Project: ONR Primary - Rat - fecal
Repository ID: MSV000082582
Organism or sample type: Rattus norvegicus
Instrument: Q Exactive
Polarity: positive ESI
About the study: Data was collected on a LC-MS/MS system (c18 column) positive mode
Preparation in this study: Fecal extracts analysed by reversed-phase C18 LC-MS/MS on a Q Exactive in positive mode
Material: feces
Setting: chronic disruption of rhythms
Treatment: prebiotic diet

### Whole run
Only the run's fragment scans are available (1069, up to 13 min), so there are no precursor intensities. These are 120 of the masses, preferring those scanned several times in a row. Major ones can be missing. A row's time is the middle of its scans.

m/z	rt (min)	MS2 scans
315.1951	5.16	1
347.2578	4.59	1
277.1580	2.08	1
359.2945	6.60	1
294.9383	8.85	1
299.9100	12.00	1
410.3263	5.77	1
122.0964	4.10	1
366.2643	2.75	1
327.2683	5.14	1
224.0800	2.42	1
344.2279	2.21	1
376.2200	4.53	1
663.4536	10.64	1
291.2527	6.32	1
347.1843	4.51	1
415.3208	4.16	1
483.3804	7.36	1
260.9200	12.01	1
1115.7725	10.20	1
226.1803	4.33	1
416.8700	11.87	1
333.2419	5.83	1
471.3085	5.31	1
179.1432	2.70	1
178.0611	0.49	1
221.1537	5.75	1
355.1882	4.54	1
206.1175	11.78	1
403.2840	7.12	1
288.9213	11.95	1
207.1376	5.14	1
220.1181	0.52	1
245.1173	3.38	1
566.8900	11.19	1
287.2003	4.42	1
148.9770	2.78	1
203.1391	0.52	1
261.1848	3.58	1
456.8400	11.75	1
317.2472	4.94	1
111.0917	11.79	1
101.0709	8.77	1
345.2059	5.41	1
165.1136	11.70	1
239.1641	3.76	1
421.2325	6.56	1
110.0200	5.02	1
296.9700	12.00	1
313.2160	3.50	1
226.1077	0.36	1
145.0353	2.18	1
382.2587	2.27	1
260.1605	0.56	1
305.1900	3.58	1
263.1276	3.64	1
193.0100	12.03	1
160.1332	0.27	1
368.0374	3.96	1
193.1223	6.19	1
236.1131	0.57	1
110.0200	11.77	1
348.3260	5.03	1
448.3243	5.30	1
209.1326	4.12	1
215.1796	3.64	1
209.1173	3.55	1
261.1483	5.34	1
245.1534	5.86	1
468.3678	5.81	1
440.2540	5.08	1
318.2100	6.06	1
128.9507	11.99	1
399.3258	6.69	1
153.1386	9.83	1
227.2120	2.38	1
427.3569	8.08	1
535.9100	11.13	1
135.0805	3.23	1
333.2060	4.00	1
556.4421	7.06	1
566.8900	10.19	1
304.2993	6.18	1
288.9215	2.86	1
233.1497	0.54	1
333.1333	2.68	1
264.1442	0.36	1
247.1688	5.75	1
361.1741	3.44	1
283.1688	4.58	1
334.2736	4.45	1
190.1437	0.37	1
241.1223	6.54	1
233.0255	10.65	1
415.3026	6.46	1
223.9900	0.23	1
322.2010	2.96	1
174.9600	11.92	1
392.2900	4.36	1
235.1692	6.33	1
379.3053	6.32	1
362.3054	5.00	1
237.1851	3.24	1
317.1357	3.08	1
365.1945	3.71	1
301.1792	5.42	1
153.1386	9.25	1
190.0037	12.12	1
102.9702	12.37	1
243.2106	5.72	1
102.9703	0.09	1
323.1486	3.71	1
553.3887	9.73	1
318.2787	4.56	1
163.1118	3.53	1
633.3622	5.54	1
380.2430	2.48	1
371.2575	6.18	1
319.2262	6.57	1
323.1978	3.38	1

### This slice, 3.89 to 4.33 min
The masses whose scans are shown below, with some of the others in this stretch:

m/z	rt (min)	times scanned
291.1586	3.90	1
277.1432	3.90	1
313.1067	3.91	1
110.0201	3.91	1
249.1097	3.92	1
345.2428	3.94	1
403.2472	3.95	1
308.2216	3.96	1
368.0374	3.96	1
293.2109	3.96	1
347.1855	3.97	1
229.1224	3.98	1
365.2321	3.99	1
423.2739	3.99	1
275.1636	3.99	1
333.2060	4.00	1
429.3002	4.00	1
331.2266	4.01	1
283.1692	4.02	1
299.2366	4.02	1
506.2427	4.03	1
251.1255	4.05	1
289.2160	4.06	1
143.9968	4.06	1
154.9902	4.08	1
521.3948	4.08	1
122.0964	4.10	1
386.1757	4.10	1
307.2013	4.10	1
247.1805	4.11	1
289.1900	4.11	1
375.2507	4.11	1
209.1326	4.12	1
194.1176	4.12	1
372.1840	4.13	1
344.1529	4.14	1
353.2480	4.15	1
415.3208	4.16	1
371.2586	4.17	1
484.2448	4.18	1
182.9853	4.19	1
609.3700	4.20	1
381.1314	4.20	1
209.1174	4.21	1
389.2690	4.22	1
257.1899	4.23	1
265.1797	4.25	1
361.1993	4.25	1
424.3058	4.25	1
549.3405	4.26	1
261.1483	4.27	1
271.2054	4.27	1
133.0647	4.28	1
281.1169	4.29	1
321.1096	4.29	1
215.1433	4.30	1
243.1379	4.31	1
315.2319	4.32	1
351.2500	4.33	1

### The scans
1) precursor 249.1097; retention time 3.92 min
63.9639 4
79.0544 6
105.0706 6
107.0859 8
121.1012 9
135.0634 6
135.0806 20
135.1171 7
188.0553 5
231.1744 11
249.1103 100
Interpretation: Tentative composition C12H18NaO4+. (p = 0.55).
Fragment ions: 79.0544 = C6H7+; 105.0706 = C8H9+; 107.0859 = C8H11+; 121.1012 = C9H13+; 135.0806 = C9H11O+; 135.1171 = C10H15+; 249.1103 = C12H18NaO4+ (precursor)
Possible structures for C12H18O4 [M+Na]+ (probability): COC(=O)C=C1CCCCC1(C)C(=O)OC, p=20%; not listed, p=80%

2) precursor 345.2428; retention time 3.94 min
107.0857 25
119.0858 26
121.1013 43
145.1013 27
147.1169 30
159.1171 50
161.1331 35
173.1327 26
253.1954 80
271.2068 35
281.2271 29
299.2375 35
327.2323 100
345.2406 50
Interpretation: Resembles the [M+H-H2O]+ spectrum of a known compound (CC1(C(=O)O)CCCC2(C)C1CCC13CC(CCC21)C1(CO)OC31, m/z 317.2111); the precursor differs by +C2H4. Ion formula C22H33O3+. The formula is firmer than the structure.
Fragment ions: 107.0857 = C8H11+; 119.0858 = C9H11+; 121.1013 = C9H13+; 145.1013 = C11H13+; 147.1169 = C11H15+; 159.1171 = C12H15+; 161.1331 = C12H17+; 173.1327 = C13H17+; 253.1954 = C19H25+; 271.2068 = C19H27O+; 281.2271 = C21H29+; 299.2375 = C21H31O+; 327.2323 = C22H31O2+; 345.2406 = C22H33O3+ (precursor)

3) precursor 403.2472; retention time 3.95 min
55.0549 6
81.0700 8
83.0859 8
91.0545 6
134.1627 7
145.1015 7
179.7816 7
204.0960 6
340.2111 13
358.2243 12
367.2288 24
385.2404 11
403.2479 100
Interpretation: Tentative composition C24H35O5+.

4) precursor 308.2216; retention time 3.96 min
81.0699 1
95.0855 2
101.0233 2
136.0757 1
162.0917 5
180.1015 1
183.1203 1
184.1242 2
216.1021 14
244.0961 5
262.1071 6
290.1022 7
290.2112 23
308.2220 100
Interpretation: Ion formula C18H30NO3+; adduct and structure open. This scan alone may not settle the call.

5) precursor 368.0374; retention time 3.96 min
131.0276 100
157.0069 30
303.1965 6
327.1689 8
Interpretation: [M+H]+ of C14H13N3O5S2, probably 5'-hydroxymethyl-5'-desmethylmeloxicam, CN1C(C(=O)Nc2ncc(CO)s2)=C(O)c2ccccc2S1(=O)=O. (p = 0.70).
Fragment ions: 131.0276 = C4H7N2OS+ (piece *Nc1ncc(CO)s1); 157.0069 = C5H5N2O2S+ (piece *C(=O)Nc1ncc(CO)s1)
Possible structures for C14H13N3O5S2 [M+H]+ (probability): 5'-hydroxymethyl-5'-desmethylmeloxicam, CN1C(C(=O)Nc2ncc(CO)s2)=C(O)c2ccccc2S1(=O)=O, p=70%; Cc1cnc(N(O)C(=O)C2=C(O)c3ccccc3S(=O)(=O)N2C)s1, p=4%; not listed, p=26%

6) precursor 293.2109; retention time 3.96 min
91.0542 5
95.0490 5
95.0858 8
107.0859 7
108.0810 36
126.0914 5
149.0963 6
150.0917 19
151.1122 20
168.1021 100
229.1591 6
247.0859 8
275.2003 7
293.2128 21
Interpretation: Ion formula C18H29O3+; adduct and structure open. Some main peaks are unassigned, so the spectrum may be mixed.

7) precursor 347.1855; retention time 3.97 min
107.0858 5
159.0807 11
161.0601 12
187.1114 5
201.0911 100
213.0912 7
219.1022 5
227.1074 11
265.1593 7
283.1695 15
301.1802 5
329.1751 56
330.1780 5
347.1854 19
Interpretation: Ion formula C20H27O5+; adduct and structure open. (p = 1.00).
Fragment ions: 107.0858 = C8H11+; 159.0807 = C11H11O+; 161.0601 = C10H9O2+; 187.1114 = C13H15O+; 201.0911 = C13H13O2+; 213.0912 = C14H13O2+; 219.1022 = C13H15O3+; 227.1074 = C15H15O2+; 265.1593 = C19H21O+; 283.1695 = C19H23O2+; 301.1802 = C19H25O3+; 329.1751 = C20H25O4+; 347.1854 = C20H27O5+ (precursor)

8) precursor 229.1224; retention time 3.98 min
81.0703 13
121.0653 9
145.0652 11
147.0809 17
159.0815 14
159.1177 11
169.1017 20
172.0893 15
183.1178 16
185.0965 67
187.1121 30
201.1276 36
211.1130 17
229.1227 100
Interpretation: Ion formula C15H17O2+; adduct and structure open. (p = 1.00).
Fragment ions: 81.0703 = C6H9+; 121.0653 = C8H9O+; 145.0652 = C10H9O+; 147.0809 = C10H11O+; 159.0815 = C11H11O+; 159.1177 = C12H15+; 169.1017 = C13H13+; 172.0893 = C12H12O+•; 183.1178 = C14H15+; 185.0965 = C13H13O+; 187.1121 = C13H15O+; 201.1276 = C14H17O+; 211.1130 = C15H15O+; 229.1227 = C15H17O2+ (precursor)

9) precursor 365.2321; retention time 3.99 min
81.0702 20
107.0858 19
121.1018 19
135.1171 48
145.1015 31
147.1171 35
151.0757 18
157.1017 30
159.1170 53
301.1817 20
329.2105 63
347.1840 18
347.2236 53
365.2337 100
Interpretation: Ion formula C21H33O5+; adduct and structure open. (p = 1.00).
Fragment ions: 81.0702 = C6H9+; 107.0858 = C8H11+; 121.1018 = C9H13+; 135.1171 = C10H15+; 145.1015 = C11H13+; 147.1171 = C11H15+; 151.0757 = C9H11O2+; 157.1017 = C12H13+; 159.1170 = C12H15+; 329.2105 = C21H29O3+; 365.2337 = C21H33O5+ (precursor)
Possible structures for C21H32O5 [M+H]+ (probability): Tetrahydrocortisone, CC12CCC(O)CC1CCC1C2C(=O)CC2(C)C1CCC2(O)C(=O)CO, p=28%; CC12CC(=O)C3C(CCC4CC(O)CCC43C)C1CCC2C(O)C(=O)O, p=19%; Tetrahydroaldosterone, CC12CCC(O)CC1CCC1C2C2CC3(C(O)O2)C(C(=O)CO)CCC13, p=14%; CC12CC(=O)C3C(CCC4CCCC(O)C43C)C1CCC2C(=O)C(O)O, p=9%; CC(=O)C1(O)C(O)CC2C3CCC4CC(O)CCC4(C)C3C(=O)CC21C, p=4%; not listed, p=26%

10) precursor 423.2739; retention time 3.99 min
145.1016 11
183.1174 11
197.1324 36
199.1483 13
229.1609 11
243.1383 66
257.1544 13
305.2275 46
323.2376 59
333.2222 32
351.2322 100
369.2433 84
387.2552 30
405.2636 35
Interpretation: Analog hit: a known compound | CCC(CO)OC(=O)CCC(C)C1CCC2C3C(=O)CC4CC(O)CCC4(C)C3CC(=O)C12C | [M+H]+ | delta -54.0470 | -C4H6. Formula C24H38O6, [M+H]+. Treat the relationship as a lead only.
Fragment ions: 145.1016 = C11H13+; 183.1174 = C14H15+; 197.1324 = C15H17+; 199.1483 = C15H19+; 305.2275 = C23H29+; 323.2376 = C23H31O+; 333.2222 = C24H29O+; 351.2322 = C24H31O2+; 369.2433 = C24H33O3+; 405.2636 = C24H37O5+

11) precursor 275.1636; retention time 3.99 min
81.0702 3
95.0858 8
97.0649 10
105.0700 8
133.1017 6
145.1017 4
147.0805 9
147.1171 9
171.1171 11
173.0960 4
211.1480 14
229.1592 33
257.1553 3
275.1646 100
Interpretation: Tentatively CC12CCCC3(OC1=O)C2CC=C1CC(=O)CCC13C or a related isomer (C17H22O3, [M+H]+). (p = 0.50).
Fragment ions: 81.0702 = C6H9+; 95.0858 = C7H11+; 97.0649 = C6H9O+; 105.0700 = C8H9+; 133.1017 = C10H13+; 145.1017 = C11H13+; 147.0805 = C10H11O+; 147.1171 = C11H15+; 171.1171 = C13H15+; 173.0960 = C12H13O+; 211.1480 = C16H19+; 229.1592 = C16H21O+; 275.1646 = C17H23O3+ (precursor)
Possible structures for C17H22O3 [M+H]+ (probability): CC12CCCC3(OC1=O)C2CC=C1CC(=O)CCC13C, p=15%; CC1(C(=O)O)CCCC2(C)C3=CC(=O)CCC3=CCC12, p=7%; CC12CCC(=O)C=C1CCC1C2=CCCC1(C)C(=O)O, p=6%; CC1C(=O)CCC2(C)C1=CCC1(C(=O)O)CCCC=C21, p=5%; not listed, p=67%

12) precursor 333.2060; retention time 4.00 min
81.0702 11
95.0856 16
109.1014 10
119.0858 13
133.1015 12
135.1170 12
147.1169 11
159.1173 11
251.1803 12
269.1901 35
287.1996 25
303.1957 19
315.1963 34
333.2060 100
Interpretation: Ion C20H29O4+, likely [M+H]+ of C20H28O4; structure open. (p = 0.88).
Fragment ions: 81.0702 = C6H9+; 95.0856 = C7H11+; 109.1014 = C8H13+; 119.0858 = C9H11+; 133.1015 = C10H13+; 135.1170 = C10H15+; 147.1169 = C11H15+; 159.1173 = C12H15+; 251.1803 = C19H23+; 269.1901 = C19H25O+; 303.1957 = C19H27O3+; 315.1963 = C20H27O3+; 333.2060 = C20H29O4+ (precursor)

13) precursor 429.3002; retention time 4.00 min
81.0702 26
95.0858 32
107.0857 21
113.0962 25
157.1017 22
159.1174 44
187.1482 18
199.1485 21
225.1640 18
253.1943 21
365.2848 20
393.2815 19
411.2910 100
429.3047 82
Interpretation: Level 3: related to the [M+H-H2O]+ ion of Gitoxigenin, CC12CCC(O)CC1CCC1C2CCC2(C)C(C3=CC(=O)OC3)C(O)CC12O, with +C4H8 (+56.0626 Da). That gives C27H41O4+. The scaffold is a hypothesis.
Fragment ions: 81.0702 = C6H9+; 95.0858 = C7H11+; 107.0857 = C8H11+; 157.1017 = C12H13+; 159.1174 = C12H15+; 187.1482 = C14H19+; 199.1485 = C15H19+; 225.1640 = C17H21+; 253.1943 = C19H25+; 365.2848 = C26H37O+; 411.2910 = C27H39O3+; 429.3047 = C27H41O4+ (precursor)

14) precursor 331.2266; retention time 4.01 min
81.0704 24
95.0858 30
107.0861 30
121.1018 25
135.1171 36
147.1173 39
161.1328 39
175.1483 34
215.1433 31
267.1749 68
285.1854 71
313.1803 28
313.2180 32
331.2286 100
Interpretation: Ion formula C21H31O3+; adduct and structure open. (p = 1.00).
Fragment ions: 81.0704 = C6H9+; 95.0858 = C7H11+; 107.0861 = C8H11+; 121.1018 = C9H13+; 135.1171 = C10H15+; 147.1173 = C11H15+; 161.1328 = C12H17+; 175.1483 = C13H19+; 215.1433 = C15H19O+; 267.1749 = C19H23O+; 285.1854 = C19H25O2+; 331.2286 = C21H31O3+ (precursor)

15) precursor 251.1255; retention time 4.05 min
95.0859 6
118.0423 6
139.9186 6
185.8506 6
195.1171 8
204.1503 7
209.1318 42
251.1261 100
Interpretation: Tentative composition C12H20NaO4+. This scan alone may not settle the call.

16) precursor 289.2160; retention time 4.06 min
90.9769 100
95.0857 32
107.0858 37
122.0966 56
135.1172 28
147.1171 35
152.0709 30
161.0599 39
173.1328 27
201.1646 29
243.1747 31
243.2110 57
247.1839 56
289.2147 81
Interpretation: Mass differences fit CH2O2 to 243.2110, C2H6O to 243.1747. Low-mass fragments fit 173.1328 C13H17+, 147.1171 C11H15+, 135.1172 C10H15+, 107.0858 C8H11+, 95.0857 C7H11+.

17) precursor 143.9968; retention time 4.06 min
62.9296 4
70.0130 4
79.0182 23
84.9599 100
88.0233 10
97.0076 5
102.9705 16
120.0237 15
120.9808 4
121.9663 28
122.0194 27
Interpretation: Likely inorganic or metal-containing ion. This scan alone may not settle the call. (p = 0.78)

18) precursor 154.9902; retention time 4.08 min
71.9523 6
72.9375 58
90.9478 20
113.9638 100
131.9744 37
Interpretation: Likely inorganic or metal-containing ion. (p = 0.80)

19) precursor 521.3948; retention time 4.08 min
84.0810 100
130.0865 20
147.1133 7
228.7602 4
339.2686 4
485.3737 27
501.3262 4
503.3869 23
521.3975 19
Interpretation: Ion C30H53N2O5+, likely [M+H]+ of C30H52N2O5; structure open. (p = 0.95).
Fragment ions: 84.0810 = C5H10N+; 130.0865 = C6H12NO2+; 147.1133 = C6H15N2O2+; 485.3737 = C30H49N2O3+; 503.3869 = C30H51N2O4+; 521.3975 = C30H53N2O5+ (precursor)
Possible structures for C30H52N2O5 [M+H]+ (probability): Lys-CDCA, CC(CCC(=O)NC(CCCCN)C(=O)O)C1CCC2C3C(O)CC4CC(O)CCC4(C)C3CCC12C, p=5%; CC(CCC(=O)NCCCCC(N)C(=O)O)C1CCC2C3C(O)CC4CC(O)CCC4(C)C3CCC12C (in silico), p=4%; CC(CCC(=O)NCCCCC(N)C(=O)O)C1CCC2C3CCC4CC(O)CCC4(C)C3CC(O)C12C, p=4%; CC(CCC(=O)NCCCCC(N)C(=O)O)C1CCC2C3CC(O)C4CC(O)CCC4(C)C3CCC12C (in silico), p=4%; not listed, p=83%

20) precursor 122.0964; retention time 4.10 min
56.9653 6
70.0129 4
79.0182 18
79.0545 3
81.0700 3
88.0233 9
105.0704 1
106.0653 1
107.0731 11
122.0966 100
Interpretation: Ion C8H12N+, likely [M+H]+ of C8H11N; structure open.

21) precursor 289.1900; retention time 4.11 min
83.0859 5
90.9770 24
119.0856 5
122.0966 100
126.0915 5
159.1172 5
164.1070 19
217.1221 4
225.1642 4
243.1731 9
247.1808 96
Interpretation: Ion formula C17H25N2O2+; adduct and structure open. (p = 0.97).
Fragment ions: 83.0859 = C6H11+; 119.0856 = C9H11+; 122.0966 = C8H12N+; 126.0915 = C7H12NO+; 159.1172 = C12H15+; 164.1070 = C10H14NO+; 217.1221 = C14H17O2+; 247.1808 = C15H23N2O+

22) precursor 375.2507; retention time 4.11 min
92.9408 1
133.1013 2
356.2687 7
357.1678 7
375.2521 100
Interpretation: Tentative composition C21H36NaO4+. This scan alone may not settle the call.

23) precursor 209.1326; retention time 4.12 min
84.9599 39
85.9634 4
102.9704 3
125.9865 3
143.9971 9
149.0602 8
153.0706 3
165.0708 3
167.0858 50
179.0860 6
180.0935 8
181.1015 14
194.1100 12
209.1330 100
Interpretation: Tentative composition C16H17+. (p = 0.70).
Fragment ions: 153.0706 = C12H9+; 165.0708 = C13H9+; 167.0858 = C13H11+; 179.0860 = C14H11+; 180.0935 = C14H12+•; 181.1015 = C14H13+; 194.1100 = C15H14+•; 209.1330 = C16H17+ (precursor)

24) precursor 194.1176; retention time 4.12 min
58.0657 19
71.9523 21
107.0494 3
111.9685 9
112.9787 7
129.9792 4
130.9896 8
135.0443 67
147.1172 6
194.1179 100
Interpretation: Ion C11H16NO2+, likely [M]+ of C11H16NO2; structure open. (p = 0.81).
Fragment ions: 58.0657 = C3H8N+; 107.0494 = C7H7O+; 135.0443 = C8H7O2+; 194.1179 = C11H16NO2+ (precursor)
Possible structures for C11H16NO2 [M]+ (probability): (4-carboxyphenyl)methyl-trimethylazanium, C[N+](C)(C)Cc1ccc(C(=O)O)cc1, p=48%; (3-carboxyphenyl)methyl-trimethylazanium, C[N+](C)(C)Cc1cccc(C(=O)O)c1, p=3%; not listed, p=49%

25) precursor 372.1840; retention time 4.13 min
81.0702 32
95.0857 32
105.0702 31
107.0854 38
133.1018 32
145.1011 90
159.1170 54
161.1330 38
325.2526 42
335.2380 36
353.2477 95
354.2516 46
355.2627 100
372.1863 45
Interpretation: Low-mass fragments fit 161.1330 C12H17+, 159.1170 C12H15+, 145.1011 C11H13+, 133.1018 C10H13+, 107.0854 C8H11+, 105.0702 C8H9+, 95.0857 C7H11+, 81.0702 C6H9+.

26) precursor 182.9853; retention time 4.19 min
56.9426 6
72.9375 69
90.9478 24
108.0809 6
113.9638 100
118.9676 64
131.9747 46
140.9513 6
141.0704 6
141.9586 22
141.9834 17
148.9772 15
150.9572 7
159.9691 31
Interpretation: Likely inorganic or metal-containing ion. (p = 0.80)

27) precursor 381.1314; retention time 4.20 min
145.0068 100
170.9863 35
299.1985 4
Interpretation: Tentative composition C22H21O6+. This scan alone may not settle the call. Some main peaks are unassigned, so the spectrum may be mixed.

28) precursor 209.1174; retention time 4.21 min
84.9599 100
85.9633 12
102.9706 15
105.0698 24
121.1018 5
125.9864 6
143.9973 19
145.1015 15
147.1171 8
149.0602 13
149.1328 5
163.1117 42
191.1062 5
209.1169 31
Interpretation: Ion formula C12H17O3+; adduct and structure open. This scan alone may not settle the call.

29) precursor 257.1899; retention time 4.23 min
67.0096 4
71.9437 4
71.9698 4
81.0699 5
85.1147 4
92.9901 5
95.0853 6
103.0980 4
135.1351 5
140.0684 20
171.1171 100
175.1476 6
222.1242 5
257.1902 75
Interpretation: Ion formula C18H25O+; adduct and structure open. This scan alone may not settle the call. (p = 0.96).
Fragment ions: 81.0699 = C6H9+; 95.0853 = C7H11+; 171.1171 = C13H15+; 175.1476 = C13H19+; 257.1902 = C18H25O+ (precursor)

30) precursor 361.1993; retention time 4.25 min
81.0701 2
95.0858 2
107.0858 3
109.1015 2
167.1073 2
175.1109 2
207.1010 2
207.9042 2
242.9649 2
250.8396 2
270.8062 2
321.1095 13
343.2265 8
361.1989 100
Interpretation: Tentative composition C19H30NaO5+. This scan alone may not settle the call.

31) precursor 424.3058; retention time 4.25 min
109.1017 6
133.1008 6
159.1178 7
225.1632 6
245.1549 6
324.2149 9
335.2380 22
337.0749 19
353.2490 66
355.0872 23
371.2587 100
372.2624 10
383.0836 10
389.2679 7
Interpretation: [M+NH4]+ of C24H38O5; best candidate, uncertain: 7-Ketodeoxycholic acid, CC(CCC(=O)O)C1CCC2C3C(=O)CC4CC(O)CCC4(C)C3CC(O)C12C. (p = 0.53).
Fragment ions: 109.1017 = C8H13+; 133.1008 = C10H13+; 159.1178 = C12H15+; 225.1632 = C17H21+; 335.2380 = C24H31O+; 353.2490 = C24H33O2+; 371.2587 = C24H35O3+; 389.2679 = C24H37O4+
Possible structures for C24H38O5 [M+NH4]+ (probability): 7-Ketodeoxycholic acid, CC(CCC(=O)O)C1CCC2C3C(=O)CC4CC(O)CCC4(C)C3CC(O)C12C, p=53%; CC(CCC(=O)O)C1CCC2C3C(O)CC4CC(O)CCC4(C)C3C(=O)CC12C, p=4%; not listed, p=43%

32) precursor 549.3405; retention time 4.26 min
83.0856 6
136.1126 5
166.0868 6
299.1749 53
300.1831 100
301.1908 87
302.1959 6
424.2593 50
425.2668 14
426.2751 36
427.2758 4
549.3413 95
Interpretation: Ion C32H45N4O4+, likely [M+H]+ of C32H44N4O4; structure open. (p = 0.94).
Fragment ions: 83.0856 = C6H11+; 136.1126 = C9H14N+; 166.0868 = C9H12NO2+; 299.1749 = C18H23N2O2+; 300.1831 = C18H24N2O2+•; 301.1908 = C18H25N2O2+; 424.2593 = C25H34N3O3+; 425.2668 = C25H35N3O3+•; 426.2751 = C25H36N3O3+; 549.3413 = C32H45N4O4+ (precursor)

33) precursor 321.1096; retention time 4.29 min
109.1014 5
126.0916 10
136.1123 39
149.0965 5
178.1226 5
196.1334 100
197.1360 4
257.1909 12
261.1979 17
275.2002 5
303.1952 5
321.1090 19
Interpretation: Tentative composition C18H18NaO4+. This scan alone may not settle the call. Some main peaks are unassigned, so the spectrum may be mixed.

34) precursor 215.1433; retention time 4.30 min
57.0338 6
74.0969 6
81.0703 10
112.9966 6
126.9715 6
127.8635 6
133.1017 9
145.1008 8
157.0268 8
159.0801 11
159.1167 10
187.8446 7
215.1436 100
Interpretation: Tentative composition C15H19O+. (p = 0.87).
Fragment ions: 57.0338 = C3H5O+; 81.0703 = C6H9+; 133.1017 = C10H13+; 145.1008 = C11H13+; 159.0801 = C11H11O+; 159.1167 = C12H15+; 215.1436 = C15H19O+ (precursor)
Possible structures for C15H18O [M+H]+ (probability): 3-ethenyltricyclo[6.4.1.01,5]trideca-6,10-dien-13-one, C=CC1CC2C=CC3CC=CCC2(C1)C3=O, p=5%; CC1(C)CC(=O)c2cc3c(cc21)CCCC3, p=4%; 8-methyltricyclo[7.4.1.01,5]tetradeca-6,10,12-trien-14-one, CC1C=CC2CCCC23C=CC=CC1C3=O, p=4%; not listed, p=87%

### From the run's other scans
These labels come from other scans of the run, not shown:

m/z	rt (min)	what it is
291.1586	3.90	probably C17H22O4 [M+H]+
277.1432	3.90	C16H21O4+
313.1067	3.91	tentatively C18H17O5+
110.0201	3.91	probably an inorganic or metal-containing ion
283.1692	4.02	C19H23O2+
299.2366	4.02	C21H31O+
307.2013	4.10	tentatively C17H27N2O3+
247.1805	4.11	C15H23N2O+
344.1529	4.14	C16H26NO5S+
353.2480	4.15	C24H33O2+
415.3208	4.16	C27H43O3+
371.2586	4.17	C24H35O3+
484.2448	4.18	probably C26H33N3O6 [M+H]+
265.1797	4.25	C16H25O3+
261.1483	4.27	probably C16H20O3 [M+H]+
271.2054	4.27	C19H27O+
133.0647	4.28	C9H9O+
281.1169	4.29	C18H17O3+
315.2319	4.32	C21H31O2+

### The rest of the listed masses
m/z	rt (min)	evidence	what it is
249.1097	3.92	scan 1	tentatively C12H18NaO4+
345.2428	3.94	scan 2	C22H33O3+
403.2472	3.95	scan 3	tentatively C24H35O5+
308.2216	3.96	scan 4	probably C18H30NO3+
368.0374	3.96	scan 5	likely 5'-hydroxymethyl-5'-desmethylmeloxicam, C14H13N3O5S2 [M+H]+
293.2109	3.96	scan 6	probably C18H29O3+ (the spectrum may be mixed)
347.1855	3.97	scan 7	C20H27O5+
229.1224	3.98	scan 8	C15H17O2+
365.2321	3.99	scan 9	C21H33O5+
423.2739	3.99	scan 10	probably C24H38O6 [M+H]+
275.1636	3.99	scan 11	tentatively CC12CCCC3(OC1=O)C2CC=C1CC(=O)CCC13C or an isomer, C17H22O3 [M+H]+
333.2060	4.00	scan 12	probably C20H28O4 [M+H]+
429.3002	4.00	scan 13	C27H41O4+
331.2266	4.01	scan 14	C21H31O3+
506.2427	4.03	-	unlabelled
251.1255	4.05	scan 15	tentatively C12H20NaO4+
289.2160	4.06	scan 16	unlabelled
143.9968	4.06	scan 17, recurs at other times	probably an inorganic or metal-containing ion (perhaps background, or a peak's tail)
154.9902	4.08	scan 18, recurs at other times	probably an inorganic or metal-containing ion (perhaps background, or a peak's tail)
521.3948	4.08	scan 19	probably C30H52N2O5 [M+H]+
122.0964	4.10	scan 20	probably C8H11N [M+H]+
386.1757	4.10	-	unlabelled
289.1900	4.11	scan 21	C17H25N2O2+
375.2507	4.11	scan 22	tentatively C21H36NaO4+
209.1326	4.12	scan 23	tentatively C16H17+
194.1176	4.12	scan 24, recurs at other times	probably C11H16NO2 [M]+ (perhaps background, or a peak's tail)
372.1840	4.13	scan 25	unlabelled
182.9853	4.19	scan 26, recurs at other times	probably an inorganic or metal-containing ion (perhaps background, or a peak's tail)
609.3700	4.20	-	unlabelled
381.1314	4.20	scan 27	tentatively C22H21O6+ (the spectrum may be mixed)
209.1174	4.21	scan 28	probably C12H17O3+
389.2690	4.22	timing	probably [M+H-H2O]+ of the molecule that gives 424.3058 (tentatively 7-Ketodeoxycholic acid)
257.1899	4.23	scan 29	probably C18H25O+
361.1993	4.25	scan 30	tentatively C19H30NaO5+
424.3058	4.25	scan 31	tentatively 7-Ketodeoxycholic acid, C24H38O5 [M+NH4]+
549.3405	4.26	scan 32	probably C32H44N4O4 [M+H]+
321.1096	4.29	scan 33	tentatively C18H18NaO4+ (the spectrum may be mixed)
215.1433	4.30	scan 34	tentatively C15H19O+
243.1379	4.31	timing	probably [M+H-H2O]+ of the molecule that gives 261.1483 (C16H20O3)
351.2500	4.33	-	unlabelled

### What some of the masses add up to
- At 4.25 min, 2 masses probably come from one molecule, tentatively 7-Ketodeoxycholic acid (C24H38O5): 424.3058 [M+NH4]+ and 389.2690 [M+H-H2O]+.
- At 4.27 min, 2 masses probably come from one molecule, C16H20O3: 261.1483 [M+H]+ and 243.1379 [M+H-H2O]+.